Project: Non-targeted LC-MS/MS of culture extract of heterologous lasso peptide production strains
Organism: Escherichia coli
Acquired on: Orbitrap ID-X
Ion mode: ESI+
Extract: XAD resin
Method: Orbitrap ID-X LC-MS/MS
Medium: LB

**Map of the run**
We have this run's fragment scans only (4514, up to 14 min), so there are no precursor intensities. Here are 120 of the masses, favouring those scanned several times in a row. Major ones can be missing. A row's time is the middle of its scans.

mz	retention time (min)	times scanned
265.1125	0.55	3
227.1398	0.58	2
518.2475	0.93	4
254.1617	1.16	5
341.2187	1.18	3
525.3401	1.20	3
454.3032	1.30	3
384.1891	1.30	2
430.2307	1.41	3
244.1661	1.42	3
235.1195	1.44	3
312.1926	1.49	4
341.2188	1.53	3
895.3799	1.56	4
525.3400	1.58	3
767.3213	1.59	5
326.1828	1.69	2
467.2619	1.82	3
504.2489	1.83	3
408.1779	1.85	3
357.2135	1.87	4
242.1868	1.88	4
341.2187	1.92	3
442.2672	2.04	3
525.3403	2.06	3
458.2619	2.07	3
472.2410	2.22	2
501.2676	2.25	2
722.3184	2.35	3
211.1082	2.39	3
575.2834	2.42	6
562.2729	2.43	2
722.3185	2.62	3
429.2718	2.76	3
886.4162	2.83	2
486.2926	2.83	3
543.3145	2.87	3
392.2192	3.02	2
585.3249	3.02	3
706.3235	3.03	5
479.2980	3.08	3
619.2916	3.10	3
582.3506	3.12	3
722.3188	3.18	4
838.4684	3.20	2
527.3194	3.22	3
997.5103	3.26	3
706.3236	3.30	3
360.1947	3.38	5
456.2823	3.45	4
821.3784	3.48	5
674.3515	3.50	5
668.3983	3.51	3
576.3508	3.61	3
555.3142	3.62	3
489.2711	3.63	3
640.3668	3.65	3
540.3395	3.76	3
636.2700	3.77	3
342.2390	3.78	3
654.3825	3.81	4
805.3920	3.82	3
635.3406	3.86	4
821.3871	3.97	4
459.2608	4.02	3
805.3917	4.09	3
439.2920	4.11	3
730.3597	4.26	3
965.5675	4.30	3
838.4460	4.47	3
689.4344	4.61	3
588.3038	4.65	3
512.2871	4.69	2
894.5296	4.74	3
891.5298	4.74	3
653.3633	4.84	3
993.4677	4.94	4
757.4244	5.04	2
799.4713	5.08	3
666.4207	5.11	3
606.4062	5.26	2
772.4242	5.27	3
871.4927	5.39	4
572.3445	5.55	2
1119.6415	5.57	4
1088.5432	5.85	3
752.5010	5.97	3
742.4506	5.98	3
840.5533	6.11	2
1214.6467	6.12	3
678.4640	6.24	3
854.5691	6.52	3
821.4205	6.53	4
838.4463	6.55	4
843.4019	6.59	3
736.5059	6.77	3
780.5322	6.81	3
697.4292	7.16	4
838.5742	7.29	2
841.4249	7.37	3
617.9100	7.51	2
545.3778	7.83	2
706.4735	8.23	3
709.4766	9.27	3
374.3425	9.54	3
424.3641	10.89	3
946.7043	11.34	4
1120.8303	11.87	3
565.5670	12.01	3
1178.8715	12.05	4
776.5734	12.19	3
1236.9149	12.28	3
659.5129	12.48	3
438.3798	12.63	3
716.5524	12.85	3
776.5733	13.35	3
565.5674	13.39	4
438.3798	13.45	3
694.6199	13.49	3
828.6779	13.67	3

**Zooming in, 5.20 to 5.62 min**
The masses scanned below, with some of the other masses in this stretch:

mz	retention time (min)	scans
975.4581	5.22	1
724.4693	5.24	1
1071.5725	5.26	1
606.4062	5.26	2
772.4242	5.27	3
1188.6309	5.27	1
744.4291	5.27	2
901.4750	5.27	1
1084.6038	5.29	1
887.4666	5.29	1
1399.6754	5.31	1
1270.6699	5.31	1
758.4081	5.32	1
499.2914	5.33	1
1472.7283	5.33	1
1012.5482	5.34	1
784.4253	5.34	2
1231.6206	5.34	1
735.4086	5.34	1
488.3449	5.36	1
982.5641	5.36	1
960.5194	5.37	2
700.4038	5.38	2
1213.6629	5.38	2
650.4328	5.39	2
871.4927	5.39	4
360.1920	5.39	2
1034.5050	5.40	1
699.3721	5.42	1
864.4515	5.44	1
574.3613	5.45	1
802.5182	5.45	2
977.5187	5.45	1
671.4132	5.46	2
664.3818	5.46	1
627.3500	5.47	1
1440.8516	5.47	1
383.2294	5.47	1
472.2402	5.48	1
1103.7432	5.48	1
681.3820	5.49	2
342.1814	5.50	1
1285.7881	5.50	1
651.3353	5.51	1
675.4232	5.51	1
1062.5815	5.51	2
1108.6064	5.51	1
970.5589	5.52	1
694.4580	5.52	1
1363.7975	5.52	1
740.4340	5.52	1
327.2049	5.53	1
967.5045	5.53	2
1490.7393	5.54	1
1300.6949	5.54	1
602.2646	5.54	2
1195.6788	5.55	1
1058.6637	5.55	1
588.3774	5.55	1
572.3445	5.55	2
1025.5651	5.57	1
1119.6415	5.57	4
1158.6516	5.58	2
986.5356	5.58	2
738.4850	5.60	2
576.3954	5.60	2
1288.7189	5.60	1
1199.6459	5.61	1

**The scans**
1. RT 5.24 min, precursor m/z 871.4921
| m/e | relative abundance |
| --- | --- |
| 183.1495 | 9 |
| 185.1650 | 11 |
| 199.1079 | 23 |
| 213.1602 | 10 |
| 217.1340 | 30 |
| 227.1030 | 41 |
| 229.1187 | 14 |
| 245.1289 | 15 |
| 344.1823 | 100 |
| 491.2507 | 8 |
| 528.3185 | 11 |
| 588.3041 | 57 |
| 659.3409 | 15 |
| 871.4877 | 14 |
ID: C43H67N8O11+; most likely C43H66N8O11 as [M+H]+. No structure assigned. Estimated probability 0.80.
Fragment ions:
  183.1495 C10H19N2O+
  185.1650 C10H21N2O+
  199.1079 C9H15N2O3+
  213.1602 C11H21N2O2+
  217.1340 C13H17N2O+
  227.1030 C10H15N2O4+
  229.1187 C10H17N2O4+
  245.1289 C14H17N2O2+
  588.3041 C29H42N5O8+
  871.4877 precursor

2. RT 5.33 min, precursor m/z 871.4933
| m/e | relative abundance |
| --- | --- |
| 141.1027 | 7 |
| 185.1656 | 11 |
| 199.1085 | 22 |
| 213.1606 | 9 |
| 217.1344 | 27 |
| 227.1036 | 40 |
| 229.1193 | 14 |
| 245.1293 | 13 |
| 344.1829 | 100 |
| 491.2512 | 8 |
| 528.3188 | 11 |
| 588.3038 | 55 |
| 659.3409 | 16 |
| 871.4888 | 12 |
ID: C43H67N8O11+; most likely C43H66N8O11 as [M+H]+. No structure assigned. Estimated probability 0.80.
Fragment ions:
  141.1027 C7H13N2O+
  185.1656 C10H21N2O+
  199.1085 C9H15N2O3+
  213.1606 C11H21N2O2+
  217.1344 C13H17N2O+
  245.1293 C14H17N2O2+
  588.3038 C29H42N5O8+
  871.4888 precursor

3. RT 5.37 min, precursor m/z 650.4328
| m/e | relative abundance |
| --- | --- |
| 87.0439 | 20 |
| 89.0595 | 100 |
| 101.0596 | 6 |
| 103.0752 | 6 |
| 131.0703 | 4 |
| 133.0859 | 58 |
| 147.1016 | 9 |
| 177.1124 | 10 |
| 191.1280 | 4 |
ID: C29H64NO14+; most likely C29H60O14 as [M+NH4]+. No structure assigned. Estimated probability 0.92.
Fragment ions:
  87.0439 C4H7O2+
  89.0595 C4H9O2+
  101.0596 C5H9O2+
  103.0752 C5H11O2+
  131.0703 C6H11O3+
  133.0859 C6H13O3+
  147.1016 C7H15O3+
  177.1124 C8H17O4+

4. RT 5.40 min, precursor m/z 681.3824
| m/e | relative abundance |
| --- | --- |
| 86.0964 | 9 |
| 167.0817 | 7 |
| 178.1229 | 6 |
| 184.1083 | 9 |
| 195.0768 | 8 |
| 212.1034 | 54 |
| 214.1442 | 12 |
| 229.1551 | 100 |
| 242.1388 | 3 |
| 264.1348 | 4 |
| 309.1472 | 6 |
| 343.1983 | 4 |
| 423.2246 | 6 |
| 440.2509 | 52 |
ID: C32H53N6O10+; most likely C32H52N6O10 as [M+H]+. No structure assigned. Estimated probability 0.90.
Fragment ions:
  86.0964 C5H12N+
  167.0817 C8H11N2O2+
  178.1229 C11H16NO+
  184.1083 C8H14N3O2+
  195.0768 C9H11N2O3+
  212.1034 C9H14N3O3+
  214.1442 C11H20NO3+
  229.1551 C11H21N2O3+
  343.1983 C15H27N4O5+

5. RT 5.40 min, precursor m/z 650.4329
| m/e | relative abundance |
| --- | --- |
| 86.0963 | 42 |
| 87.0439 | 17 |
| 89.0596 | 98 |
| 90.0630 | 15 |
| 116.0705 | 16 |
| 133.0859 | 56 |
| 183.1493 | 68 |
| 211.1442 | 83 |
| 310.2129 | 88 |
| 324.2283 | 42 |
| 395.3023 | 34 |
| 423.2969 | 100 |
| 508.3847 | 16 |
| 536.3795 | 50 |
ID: Ion formula C29H64NO14+; adduct and structure open. This scan alone may not settle the call. Estimated probability 0.94.
Fragment ions:
  87.0439 C4H7O2+
  89.0596 C4H9O2+
  133.0859 C6H13O3+
  310.2129 C18H30O4+•
  324.2283 C19H32O4+•
  395.3023 C20H43O7+
  508.3847 C26H54NO8+
  536.3795 C27H54NO9+

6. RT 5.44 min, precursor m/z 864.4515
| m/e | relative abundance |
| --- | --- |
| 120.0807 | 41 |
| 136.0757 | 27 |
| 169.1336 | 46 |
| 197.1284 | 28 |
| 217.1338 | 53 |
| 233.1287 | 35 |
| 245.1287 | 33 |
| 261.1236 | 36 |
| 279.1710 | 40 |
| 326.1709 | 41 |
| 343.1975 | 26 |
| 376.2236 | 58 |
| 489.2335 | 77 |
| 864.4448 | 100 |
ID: Fragments with one fitting formula: 169.1336 C9H17N2O+, 136.0757 C8H10NO+, 120.0807 C8H10N+. Often a marker: 136.0757 (tyrosine immonium), 120.0807 (phenylalanine immonium); isomers are possible. Formula: undetermined. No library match.

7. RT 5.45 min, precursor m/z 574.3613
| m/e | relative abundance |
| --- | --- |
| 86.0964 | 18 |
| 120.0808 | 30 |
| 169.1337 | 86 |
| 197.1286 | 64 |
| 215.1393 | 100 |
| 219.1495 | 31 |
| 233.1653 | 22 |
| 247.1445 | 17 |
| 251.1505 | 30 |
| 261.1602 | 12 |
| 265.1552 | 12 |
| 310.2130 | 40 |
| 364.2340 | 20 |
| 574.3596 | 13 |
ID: C30H48N5O6+; most likely C30H47N5O6 as [M+H]+. No structure assigned. Estimated probability 0.96.
Fragment ions:
  86.0964 C5H12N+
  120.0808 C8H10N+
  169.1337 C9H17N2O+
  197.1286 C10H17N2O2+
  215.1393 C10H19N2O3+
  219.1495 C13H19N2O+
  233.1653 C14H21N2O+
  247.1445 C14H19N2O2+
  251.1505 C12H19N4O2+
  261.1602 C15H21N2O2+
  265.1552 C14H21N2O3+
  310.2130 C16H28N3O3+
  364.2340 C18H30N5O3+
  574.3596 precursor

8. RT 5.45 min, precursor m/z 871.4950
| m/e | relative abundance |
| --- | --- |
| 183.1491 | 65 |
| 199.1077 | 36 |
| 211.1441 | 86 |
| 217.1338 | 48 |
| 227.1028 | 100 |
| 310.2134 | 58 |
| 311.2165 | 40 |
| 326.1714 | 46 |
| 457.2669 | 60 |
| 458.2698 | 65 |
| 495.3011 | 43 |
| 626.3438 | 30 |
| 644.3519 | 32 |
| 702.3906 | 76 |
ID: C43H67N8O11+; most likely C43H66N8O11 as [M+H]+. No structure assigned. This scan alone may not settle the call. Estimated probability 0.90.
Fragment ions:
  183.1491 C10H19N2O+
  199.1077 C9H15N2O3+
  211.1441 C11H19N2O2+
  217.1338 C13H17N2O+
  227.1028 C10H15N2O4+
  310.2134 C16H28N3O3+
  626.3438 C34H48N3O8+

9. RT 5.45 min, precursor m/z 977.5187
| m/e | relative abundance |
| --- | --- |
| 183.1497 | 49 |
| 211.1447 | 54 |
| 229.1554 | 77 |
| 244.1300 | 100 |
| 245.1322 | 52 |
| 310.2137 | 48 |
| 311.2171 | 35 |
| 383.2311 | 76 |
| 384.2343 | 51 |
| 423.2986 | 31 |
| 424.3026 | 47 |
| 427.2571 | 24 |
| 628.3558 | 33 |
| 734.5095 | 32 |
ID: Formula: undetermined. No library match.

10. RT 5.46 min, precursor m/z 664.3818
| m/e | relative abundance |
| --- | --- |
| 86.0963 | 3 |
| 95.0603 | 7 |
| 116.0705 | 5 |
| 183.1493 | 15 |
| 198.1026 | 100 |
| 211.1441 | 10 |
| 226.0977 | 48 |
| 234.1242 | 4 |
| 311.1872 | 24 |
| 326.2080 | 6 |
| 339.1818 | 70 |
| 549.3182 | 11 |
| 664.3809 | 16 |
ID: C35H50N7O6+; most likely C35H49N7O6 as [M+H]+. No structure assigned. Estimated probability 0.98.
Fragment ions:
  95.0603 C5H7N2+
  116.0705 C5H10NO2+
  183.1493 C10H19N2O+
  198.1026 C12H12N3+
  211.1441 C11H19N2O2+
  226.0977 C13H12N3O+
  311.1872 C18H23N4O+
  549.3182 C30H41N6O4+
  664.3809 precursor

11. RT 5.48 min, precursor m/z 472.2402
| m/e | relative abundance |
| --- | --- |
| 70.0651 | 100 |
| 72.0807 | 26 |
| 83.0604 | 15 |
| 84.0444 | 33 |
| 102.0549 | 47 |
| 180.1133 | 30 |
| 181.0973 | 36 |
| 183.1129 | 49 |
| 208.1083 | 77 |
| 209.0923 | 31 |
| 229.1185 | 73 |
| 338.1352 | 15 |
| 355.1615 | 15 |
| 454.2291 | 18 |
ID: C20H34N5O8+; most likely C20H33N5O8 as [M+H]+. No structure assigned. Estimated probability 0.98.
Ranked candidates for C20H33N5O8 [M+H]+:
  CC(C)C(NC(=O)C(CCC(=O)O)NC(=O)C1CCCN1C(=O)C(N)CCC(N)=O)C(=O)O (in silico) 12%
  none of these 88%
Fragment ions:
  70.0651 C4H8N+
  72.0807 C4H10N+
  83.0604 C4H7N2+
  84.0444 C4H6NO+
  102.0549 C4H8NO2+
  180.1133 C9H14N3O+
  181.0973 C9H13N2O2+
  183.1129 C9H15N2O2+
  208.1083 C10H14N3O2+
  209.0923 C10H13N2O3+
  229.1185 C10H17N2O4+
  338.1352 C15H20N3O6+
  355.1615 C15H23N4O6+
  454.2291 C20H32N5O7+ loss of H2O

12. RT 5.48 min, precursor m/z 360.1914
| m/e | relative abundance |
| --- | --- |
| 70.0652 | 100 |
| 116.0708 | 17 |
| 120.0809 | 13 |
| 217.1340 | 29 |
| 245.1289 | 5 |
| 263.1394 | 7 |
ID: Likely Pro-Phe-Pro, O=C(NC(Cc1ccccc1)C(=O)N1CCCC1C(=O)O)C1CCCN1 or a close isomer (C19H25N3O4, [M+H]+). Estimated probability 0.75.
Fragment ions:
  70.0652 C4H8N+
  116.0708 C5H10NO2+
  120.0809 C8H10N+
  217.1340 C13H17N2O+
  245.1289 C14H17N2O2+
  263.1394 C14H19N2O3+ loss of C5H7NO

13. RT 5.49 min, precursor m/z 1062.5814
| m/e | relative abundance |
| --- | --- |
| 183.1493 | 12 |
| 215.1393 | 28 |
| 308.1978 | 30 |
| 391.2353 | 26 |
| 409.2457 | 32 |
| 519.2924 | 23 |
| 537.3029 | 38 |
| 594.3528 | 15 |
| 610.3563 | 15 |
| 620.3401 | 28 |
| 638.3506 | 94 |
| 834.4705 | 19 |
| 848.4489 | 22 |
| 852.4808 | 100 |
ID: Formula: undetermined. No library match.

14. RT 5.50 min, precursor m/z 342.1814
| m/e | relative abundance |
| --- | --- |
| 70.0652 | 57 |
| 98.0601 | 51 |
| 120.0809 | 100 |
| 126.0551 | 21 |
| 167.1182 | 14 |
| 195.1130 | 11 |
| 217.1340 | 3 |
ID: Ion formula C19H24N3O3+; adduct and structure open. Estimated probability 0.99.
Fragment ions:
  70.0652 C4H8N+
  98.0601 C5H8NO+
  120.0809 C8H10N+
  126.0551 C6H8NO2+
  167.1182 C9H15N2O+
  195.1130 C10H15N2O2+

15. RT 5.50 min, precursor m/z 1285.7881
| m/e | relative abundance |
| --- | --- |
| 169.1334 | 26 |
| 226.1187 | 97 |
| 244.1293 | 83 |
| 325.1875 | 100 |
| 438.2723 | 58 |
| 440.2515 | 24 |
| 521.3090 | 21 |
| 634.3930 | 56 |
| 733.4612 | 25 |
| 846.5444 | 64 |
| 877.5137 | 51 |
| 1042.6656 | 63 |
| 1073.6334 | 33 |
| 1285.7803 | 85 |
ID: Formula: undetermined. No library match.

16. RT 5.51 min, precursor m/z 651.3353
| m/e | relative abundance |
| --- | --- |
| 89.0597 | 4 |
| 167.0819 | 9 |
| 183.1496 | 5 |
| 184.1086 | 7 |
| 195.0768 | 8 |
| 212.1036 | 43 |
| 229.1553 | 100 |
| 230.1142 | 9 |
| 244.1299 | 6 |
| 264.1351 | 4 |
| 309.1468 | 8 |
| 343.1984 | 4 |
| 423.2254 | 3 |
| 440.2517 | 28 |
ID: C30H47N6O10+; most likely C30H46N6O10 as [M+H]+. No structure assigned. Estimated probability 0.96.
Fragment ions:
  167.0819 C8H11N2O2+
  183.1496 C10H19N2O+
  184.1086 C8H14N3O2+
  195.0768 C9H11N2O3+
  212.1036 C9H14N3O3+
  229.1553 C11H21N2O3+
  230.1142 C9H16N3O4+
  244.1299 C10H18N3O4+
  309.1468 C16H17N6O+
  440.2517 C20H34N5O6+

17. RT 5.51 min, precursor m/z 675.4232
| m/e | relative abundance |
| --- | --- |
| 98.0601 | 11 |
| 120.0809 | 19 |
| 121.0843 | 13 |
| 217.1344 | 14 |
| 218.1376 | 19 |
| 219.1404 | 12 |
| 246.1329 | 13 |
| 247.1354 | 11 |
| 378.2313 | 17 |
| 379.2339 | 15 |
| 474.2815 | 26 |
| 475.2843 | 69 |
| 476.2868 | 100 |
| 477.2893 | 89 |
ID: Fragments with one fitting formula: 120.0809 C8H10N+, 98.0601 C5H8NO+. Often a marker: 120.0809 (phenylalanine immonium); isomers are possible. Formula: undetermined. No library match.

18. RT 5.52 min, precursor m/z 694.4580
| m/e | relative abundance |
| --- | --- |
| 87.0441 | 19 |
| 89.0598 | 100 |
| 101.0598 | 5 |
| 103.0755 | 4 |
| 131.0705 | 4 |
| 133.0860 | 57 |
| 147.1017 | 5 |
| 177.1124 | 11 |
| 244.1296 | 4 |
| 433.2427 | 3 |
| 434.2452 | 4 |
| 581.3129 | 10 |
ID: C31H68NO15+; most likely C31H64O15 as [M+NH4]+. No structure assigned. Estimated probability 0.84.
Fragment ions:
  87.0441 C4H7O2+
  89.0598 C4H9O2+
  101.0598 C5H9O2+
  133.0860 C6H13O3+
  147.1017 C7H15O3+
  177.1124 C8H17O4+

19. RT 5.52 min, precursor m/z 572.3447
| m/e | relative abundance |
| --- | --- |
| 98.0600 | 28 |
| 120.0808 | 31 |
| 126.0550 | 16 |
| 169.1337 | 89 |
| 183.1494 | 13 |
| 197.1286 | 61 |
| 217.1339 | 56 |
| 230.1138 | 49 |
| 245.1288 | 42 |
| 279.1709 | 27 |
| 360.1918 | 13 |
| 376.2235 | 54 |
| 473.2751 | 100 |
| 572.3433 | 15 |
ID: [M+H]+ of C30H45N5O6; a weak lead is CC(C)CC(NC(=O)C(Cc1ccccc1)NC(=O)C1CCCN1C(=O)C1CCCN1C(=O)C(N)C(C)C)C(=O)O or something close to it. Estimated probability 0.55. Likely class: Polypeptides.
Fragment ions:
  98.0600 C5H8NO+
  120.0808 C8H10N+
  126.0550 C6H8NO2+
  169.1337 C9H17N2O+
  183.1494 C10H19N2O+
  197.1286 C10H17N2O2+
  217.1339 C13H17N2O+
  230.1138 C9H16N3O4+
  245.1288 C14H17N2O2+
  279.1709 C15H23N2O3+
  360.1918 C19H26N3O4+
  376.2235 C20H30N3O4+
  473.2751 C25H37N4O5+ loss of C5H9NO
  572.3433 precursor

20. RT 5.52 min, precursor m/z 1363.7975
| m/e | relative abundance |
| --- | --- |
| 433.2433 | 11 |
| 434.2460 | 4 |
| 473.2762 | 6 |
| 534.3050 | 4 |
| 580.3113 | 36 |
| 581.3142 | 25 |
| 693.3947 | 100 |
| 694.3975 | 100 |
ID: Ion formula C70H108N12NaO14+; adduct and structure open. Another ion of the same compound would help confirm this. Much of the strong signal is not assigned to this ion.

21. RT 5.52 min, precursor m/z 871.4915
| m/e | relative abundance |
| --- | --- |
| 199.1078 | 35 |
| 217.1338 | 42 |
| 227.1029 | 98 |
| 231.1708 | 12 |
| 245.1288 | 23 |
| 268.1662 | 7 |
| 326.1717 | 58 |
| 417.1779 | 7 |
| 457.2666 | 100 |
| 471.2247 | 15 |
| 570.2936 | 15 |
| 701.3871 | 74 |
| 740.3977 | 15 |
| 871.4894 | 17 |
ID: C43H67N8O11+; most likely C43H66N8O11 as [M+H]+. No structure assigned. Estimated probability 0.97.
Fragment ions:
  199.1078 C9H15N2O3+
  217.1338 C13H17N2O+
  227.1029 C10H15N2O4+
  231.1708 C11H23N2O3+
  245.1288 C14H17N2O2+
  268.1662 C13H22N3O3+
  871.4894 precursor

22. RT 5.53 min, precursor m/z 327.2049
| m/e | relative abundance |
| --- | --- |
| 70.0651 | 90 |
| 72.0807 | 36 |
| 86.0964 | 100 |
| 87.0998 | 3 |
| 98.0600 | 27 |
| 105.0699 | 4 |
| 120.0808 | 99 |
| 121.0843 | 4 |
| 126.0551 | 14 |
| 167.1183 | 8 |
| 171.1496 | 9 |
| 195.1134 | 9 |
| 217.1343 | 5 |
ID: Fragments with one fitting formula: 171.1496 C9H19N2O+, 167.1183 C9H15N2O+, 126.0551 C6H8NO2+, 120.0808 C8H10N+, 98.0600 C5H8NO+, 86.0964 C5H12N+, 72.0807 C4H10N+, 70.0651 C4H8N+. Often a marker: 120.0808 (phenylalanine immonium), 86.0964 (leucine or isoleucine immonium), 70.0651 (proline immonium); isomers are possible. Formula: undetermined. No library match.

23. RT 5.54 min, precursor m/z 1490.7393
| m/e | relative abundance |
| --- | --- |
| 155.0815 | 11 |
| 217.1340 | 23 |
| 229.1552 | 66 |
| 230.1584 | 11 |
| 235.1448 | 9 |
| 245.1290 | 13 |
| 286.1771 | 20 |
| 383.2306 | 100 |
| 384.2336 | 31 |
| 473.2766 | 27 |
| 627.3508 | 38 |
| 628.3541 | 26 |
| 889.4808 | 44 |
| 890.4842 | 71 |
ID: Fragments with one fitting formula: 155.0815 C7H11N2O2+. Formula: undetermined. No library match.

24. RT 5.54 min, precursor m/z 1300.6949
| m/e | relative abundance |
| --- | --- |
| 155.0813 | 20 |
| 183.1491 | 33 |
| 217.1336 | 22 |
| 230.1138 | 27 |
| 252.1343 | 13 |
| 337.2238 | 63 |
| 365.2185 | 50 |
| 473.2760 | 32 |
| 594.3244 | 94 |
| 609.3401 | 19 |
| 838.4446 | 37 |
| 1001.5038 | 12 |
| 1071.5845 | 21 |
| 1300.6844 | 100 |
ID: Tentative composition C64H94N13O16+. Estimated probability 0.52.
Fragment ions:
  155.0813 C7H11N2O2+
  183.1491 C10H19N2O+
  217.1336 C13H17N2O+
  230.1138 C9H16N3O4+
  252.1343 C12H18N3O3+
  1300.6844 precursor

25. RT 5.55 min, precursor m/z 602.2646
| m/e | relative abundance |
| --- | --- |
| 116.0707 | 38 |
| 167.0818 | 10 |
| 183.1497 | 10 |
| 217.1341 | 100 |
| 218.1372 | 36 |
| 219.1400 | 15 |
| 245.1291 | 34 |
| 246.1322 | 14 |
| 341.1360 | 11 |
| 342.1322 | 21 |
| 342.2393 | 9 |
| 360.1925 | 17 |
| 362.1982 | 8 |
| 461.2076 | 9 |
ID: C29H40N5O7S+; most likely C29H39N5O7S as [M+H]+. No structure assigned. This scan alone may not settle the call. Estimated probability 0.93.
Ranked candidates for C29H39N5O7S [M+H]+:
  CSCCC(NC(=O)C1CCC(=O)N1)C(=O)N1CCCC1C(=O)NC(Cc1ccccc1)C(=O)N1CCCC1C(=O)O (in silico) 20%
  none of these 80%
Fragment ions:
  116.0707 C5H10NO2+
  167.0818 C8H11N2O2+
  183.1497 C10H19N2O+
  217.1341 C13H17N2O+
  245.1291 C14H17N2O2+
  342.1322 C11H24N3O7S+
  342.2393 C17H32N3O4+

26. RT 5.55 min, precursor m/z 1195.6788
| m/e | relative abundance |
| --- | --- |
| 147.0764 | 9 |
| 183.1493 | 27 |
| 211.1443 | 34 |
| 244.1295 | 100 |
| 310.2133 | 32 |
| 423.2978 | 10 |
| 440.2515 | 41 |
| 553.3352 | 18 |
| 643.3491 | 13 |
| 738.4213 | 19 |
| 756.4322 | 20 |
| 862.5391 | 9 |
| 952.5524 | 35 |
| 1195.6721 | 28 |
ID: Fragments with one fitting formula: 147.0764 C5H11N2O3+. Formula: undetermined. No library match.

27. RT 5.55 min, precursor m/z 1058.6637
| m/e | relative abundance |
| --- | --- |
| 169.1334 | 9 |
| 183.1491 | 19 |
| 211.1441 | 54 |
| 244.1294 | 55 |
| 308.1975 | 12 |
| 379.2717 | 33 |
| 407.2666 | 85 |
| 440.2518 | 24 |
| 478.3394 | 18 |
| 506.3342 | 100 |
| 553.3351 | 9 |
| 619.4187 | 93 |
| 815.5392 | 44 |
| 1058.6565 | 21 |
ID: Formula: undetermined. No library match.

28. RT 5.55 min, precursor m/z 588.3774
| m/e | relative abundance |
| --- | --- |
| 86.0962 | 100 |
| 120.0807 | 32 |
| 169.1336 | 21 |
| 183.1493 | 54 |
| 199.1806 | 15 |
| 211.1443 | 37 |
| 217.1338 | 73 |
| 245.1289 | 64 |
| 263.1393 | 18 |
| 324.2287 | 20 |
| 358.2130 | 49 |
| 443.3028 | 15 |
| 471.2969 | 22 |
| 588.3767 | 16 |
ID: [M+H]+ of C31H49N5O6; a weak lead is CCC(C)C(NC(=O)C1CCCN1C(=O)C(N)Cc1ccccc1)C(=O)NC(CC(C)C)C(=O)NC(C(=O)O)C(C)C or something close to it. Estimated probability 0.52.
Fragment ions:
  86.0962 C5H12N+
  120.0807 C8H10N+
  169.1336 C9H17N2O+
  183.1493 C10H19N2O+
  199.1806 C11H23N2O+
  211.1443 C11H19N2O2+
  217.1338 C13H17N2O+
  245.1289 C14H17N2O2+
  263.1393 C14H19N2O3+
  324.2287 C17H30N3O3+
  358.2130 C20H28N3O3+
  443.3028 C25H39N4O3+
  471.2969 C26H39N4O4+
  588.3767 precursor

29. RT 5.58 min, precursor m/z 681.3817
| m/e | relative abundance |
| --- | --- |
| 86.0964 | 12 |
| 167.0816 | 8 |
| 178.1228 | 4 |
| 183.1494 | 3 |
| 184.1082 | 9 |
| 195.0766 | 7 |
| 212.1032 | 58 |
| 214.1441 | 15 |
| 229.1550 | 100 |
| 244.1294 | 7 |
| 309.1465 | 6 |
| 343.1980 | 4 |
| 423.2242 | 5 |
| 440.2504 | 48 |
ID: C32H53N6O10+; most likely C32H52N6O10 as [M+H]+. No structure assigned. Estimated probability 0.90.
Fragment ions:
  86.0964 C5H12N+
  167.0816 C8H11N2O2+
  178.1228 C11H16NO+
  184.1082 C8H14N3O2+
  195.0766 C9H11N2O3+
  212.1032 C9H14N3O3+
  214.1441 C11H20NO3+
  229.1550 C11H21N2O3+
  244.1294 C10H18N3O4+
  309.1465 C16H17N6O+

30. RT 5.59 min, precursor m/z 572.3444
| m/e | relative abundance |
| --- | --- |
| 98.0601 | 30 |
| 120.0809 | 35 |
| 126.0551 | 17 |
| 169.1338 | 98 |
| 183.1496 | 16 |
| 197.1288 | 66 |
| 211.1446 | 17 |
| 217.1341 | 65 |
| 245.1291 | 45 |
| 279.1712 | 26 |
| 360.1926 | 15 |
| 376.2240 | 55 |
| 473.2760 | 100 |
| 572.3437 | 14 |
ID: [M+H]+ of C30H45N5O6; a weak lead is CC(C)CC(NC(=O)C(Cc1ccccc1)NC(=O)C1CCCN1C(=O)C1CCCN1C(=O)C(N)C(C)C)C(=O)O or something close to it. Estimated probability 0.52.
Ranked candidates for C30H45N5O6 [M+H]+:
  CC(C)CC(NC(=O)C(Cc1ccccc1)NC(=O)C1CCCN1C(=O)C1CCCN1C(=O)C(N)C(C)C)C(=O)O 30%
  CCC(C)C(NC(=O)C(Cc1ccccc1)NC(=O)C1CCCN1C(=O)C1CCCN1C(=O)C(N)C(C)C)C(=O)O (in silico) 3%
  none of these 67%
Fragment ions:
  98.0601 C5H8NO+
  120.0809 C8H10N+
  126.0551 C6H8NO2+
  169.1338 C9H17N2O+
  183.1496 C10H19N2O+
  197.1288 C10H17N2O2+
  211.1446 C11H19N2O2+
  217.1341 C13H17N2O+
  245.1291 C14H17N2O2+
  279.1712 C15H23N2O3+
  360.1926 C19H26N3O4+
  376.2240 C20H30N3O4+
  473.2760 C25H37N4O5+ loss of C5H9NO
  572.3437 precursor

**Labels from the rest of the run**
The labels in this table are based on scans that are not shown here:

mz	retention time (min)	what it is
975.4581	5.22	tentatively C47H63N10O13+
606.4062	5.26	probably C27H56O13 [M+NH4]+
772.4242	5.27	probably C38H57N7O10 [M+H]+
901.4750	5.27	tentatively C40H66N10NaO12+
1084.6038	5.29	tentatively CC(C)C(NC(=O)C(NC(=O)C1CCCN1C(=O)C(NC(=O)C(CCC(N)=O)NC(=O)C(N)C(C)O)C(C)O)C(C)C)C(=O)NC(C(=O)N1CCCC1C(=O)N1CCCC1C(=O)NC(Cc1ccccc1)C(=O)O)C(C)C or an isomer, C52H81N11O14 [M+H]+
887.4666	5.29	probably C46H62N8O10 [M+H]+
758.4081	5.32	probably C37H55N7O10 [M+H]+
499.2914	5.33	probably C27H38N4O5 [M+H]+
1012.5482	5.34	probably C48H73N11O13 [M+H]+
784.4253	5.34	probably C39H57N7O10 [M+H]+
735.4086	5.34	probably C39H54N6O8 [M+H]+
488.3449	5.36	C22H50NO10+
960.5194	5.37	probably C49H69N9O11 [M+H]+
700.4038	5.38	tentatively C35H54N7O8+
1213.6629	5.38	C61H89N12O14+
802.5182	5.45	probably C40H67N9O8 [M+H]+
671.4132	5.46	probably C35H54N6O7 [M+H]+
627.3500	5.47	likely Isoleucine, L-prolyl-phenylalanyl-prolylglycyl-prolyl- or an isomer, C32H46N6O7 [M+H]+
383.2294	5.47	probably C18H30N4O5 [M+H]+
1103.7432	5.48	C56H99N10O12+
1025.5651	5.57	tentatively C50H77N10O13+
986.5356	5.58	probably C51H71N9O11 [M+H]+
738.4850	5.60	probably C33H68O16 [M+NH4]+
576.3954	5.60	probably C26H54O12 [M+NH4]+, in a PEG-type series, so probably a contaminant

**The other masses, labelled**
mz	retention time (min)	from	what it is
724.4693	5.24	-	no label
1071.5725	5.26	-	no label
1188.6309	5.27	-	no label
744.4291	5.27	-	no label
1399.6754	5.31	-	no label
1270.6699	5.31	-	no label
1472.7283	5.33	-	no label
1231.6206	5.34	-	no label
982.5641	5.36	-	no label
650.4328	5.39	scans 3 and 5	probably C29H60O14 [M+NH4]+
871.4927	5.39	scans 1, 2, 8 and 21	probably C43H66N8O11 [M+H]+
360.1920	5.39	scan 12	likely Pro-Phe-Pro or an isomer, C19H25N3O4 [M+H]+
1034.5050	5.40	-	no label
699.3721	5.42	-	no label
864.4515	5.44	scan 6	no label
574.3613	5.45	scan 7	probably C30H47N5O6 [M+H]+
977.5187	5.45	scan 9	no label
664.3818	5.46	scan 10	probably C35H49N7O6 [M+H]+
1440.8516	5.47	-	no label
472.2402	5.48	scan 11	probably C20H33N5O8 [M+H]+
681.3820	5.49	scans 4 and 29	probably C32H52N6O10 [M+H]+
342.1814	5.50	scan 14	C19H24N3O3+
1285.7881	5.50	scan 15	no label
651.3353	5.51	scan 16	probably C30H46N6O10 [M+H]+
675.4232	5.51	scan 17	no label
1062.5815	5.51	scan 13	no label
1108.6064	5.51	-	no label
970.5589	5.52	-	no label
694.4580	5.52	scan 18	probably C31H64O15 [M+NH4]+
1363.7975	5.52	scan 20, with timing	probably [2M+Na]+ of the molecule that gives 671.4132 (C35H54N6O7)
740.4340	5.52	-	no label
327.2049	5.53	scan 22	no label
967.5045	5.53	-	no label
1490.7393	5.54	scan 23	no label
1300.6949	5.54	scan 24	tentatively C64H94N13O16+
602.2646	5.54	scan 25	probably C29H39N5O7S [M+H]+
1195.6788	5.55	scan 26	no label
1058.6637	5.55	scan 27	no label
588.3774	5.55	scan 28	tentatively CCC(C)C(NC(=O)C1CCCN1C(=O)C(N)Cc1ccccc1)C(=O)NC(CC(C)C)C(=O)NC(C(=O)O)C(C)C or an isomer, C31H49N5O6 [M+H]+
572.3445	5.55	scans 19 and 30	tentatively CC(C)CC(NC(=O)C(Cc1ccccc1)NC(=O)C1CCCN1C(=O)C1CCCN1C(=O)C(N)C(C)C)C(=O)O or an isomer, C30H45N5O6 [M+H]+
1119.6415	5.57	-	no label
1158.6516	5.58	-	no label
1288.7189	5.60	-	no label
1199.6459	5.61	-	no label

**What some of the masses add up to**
- At 5.46 min, 2 masses probably come from one molecule, C35H54N6O7: 671.4132 [M+H]+ and 1363.7975 [2M+Na]+.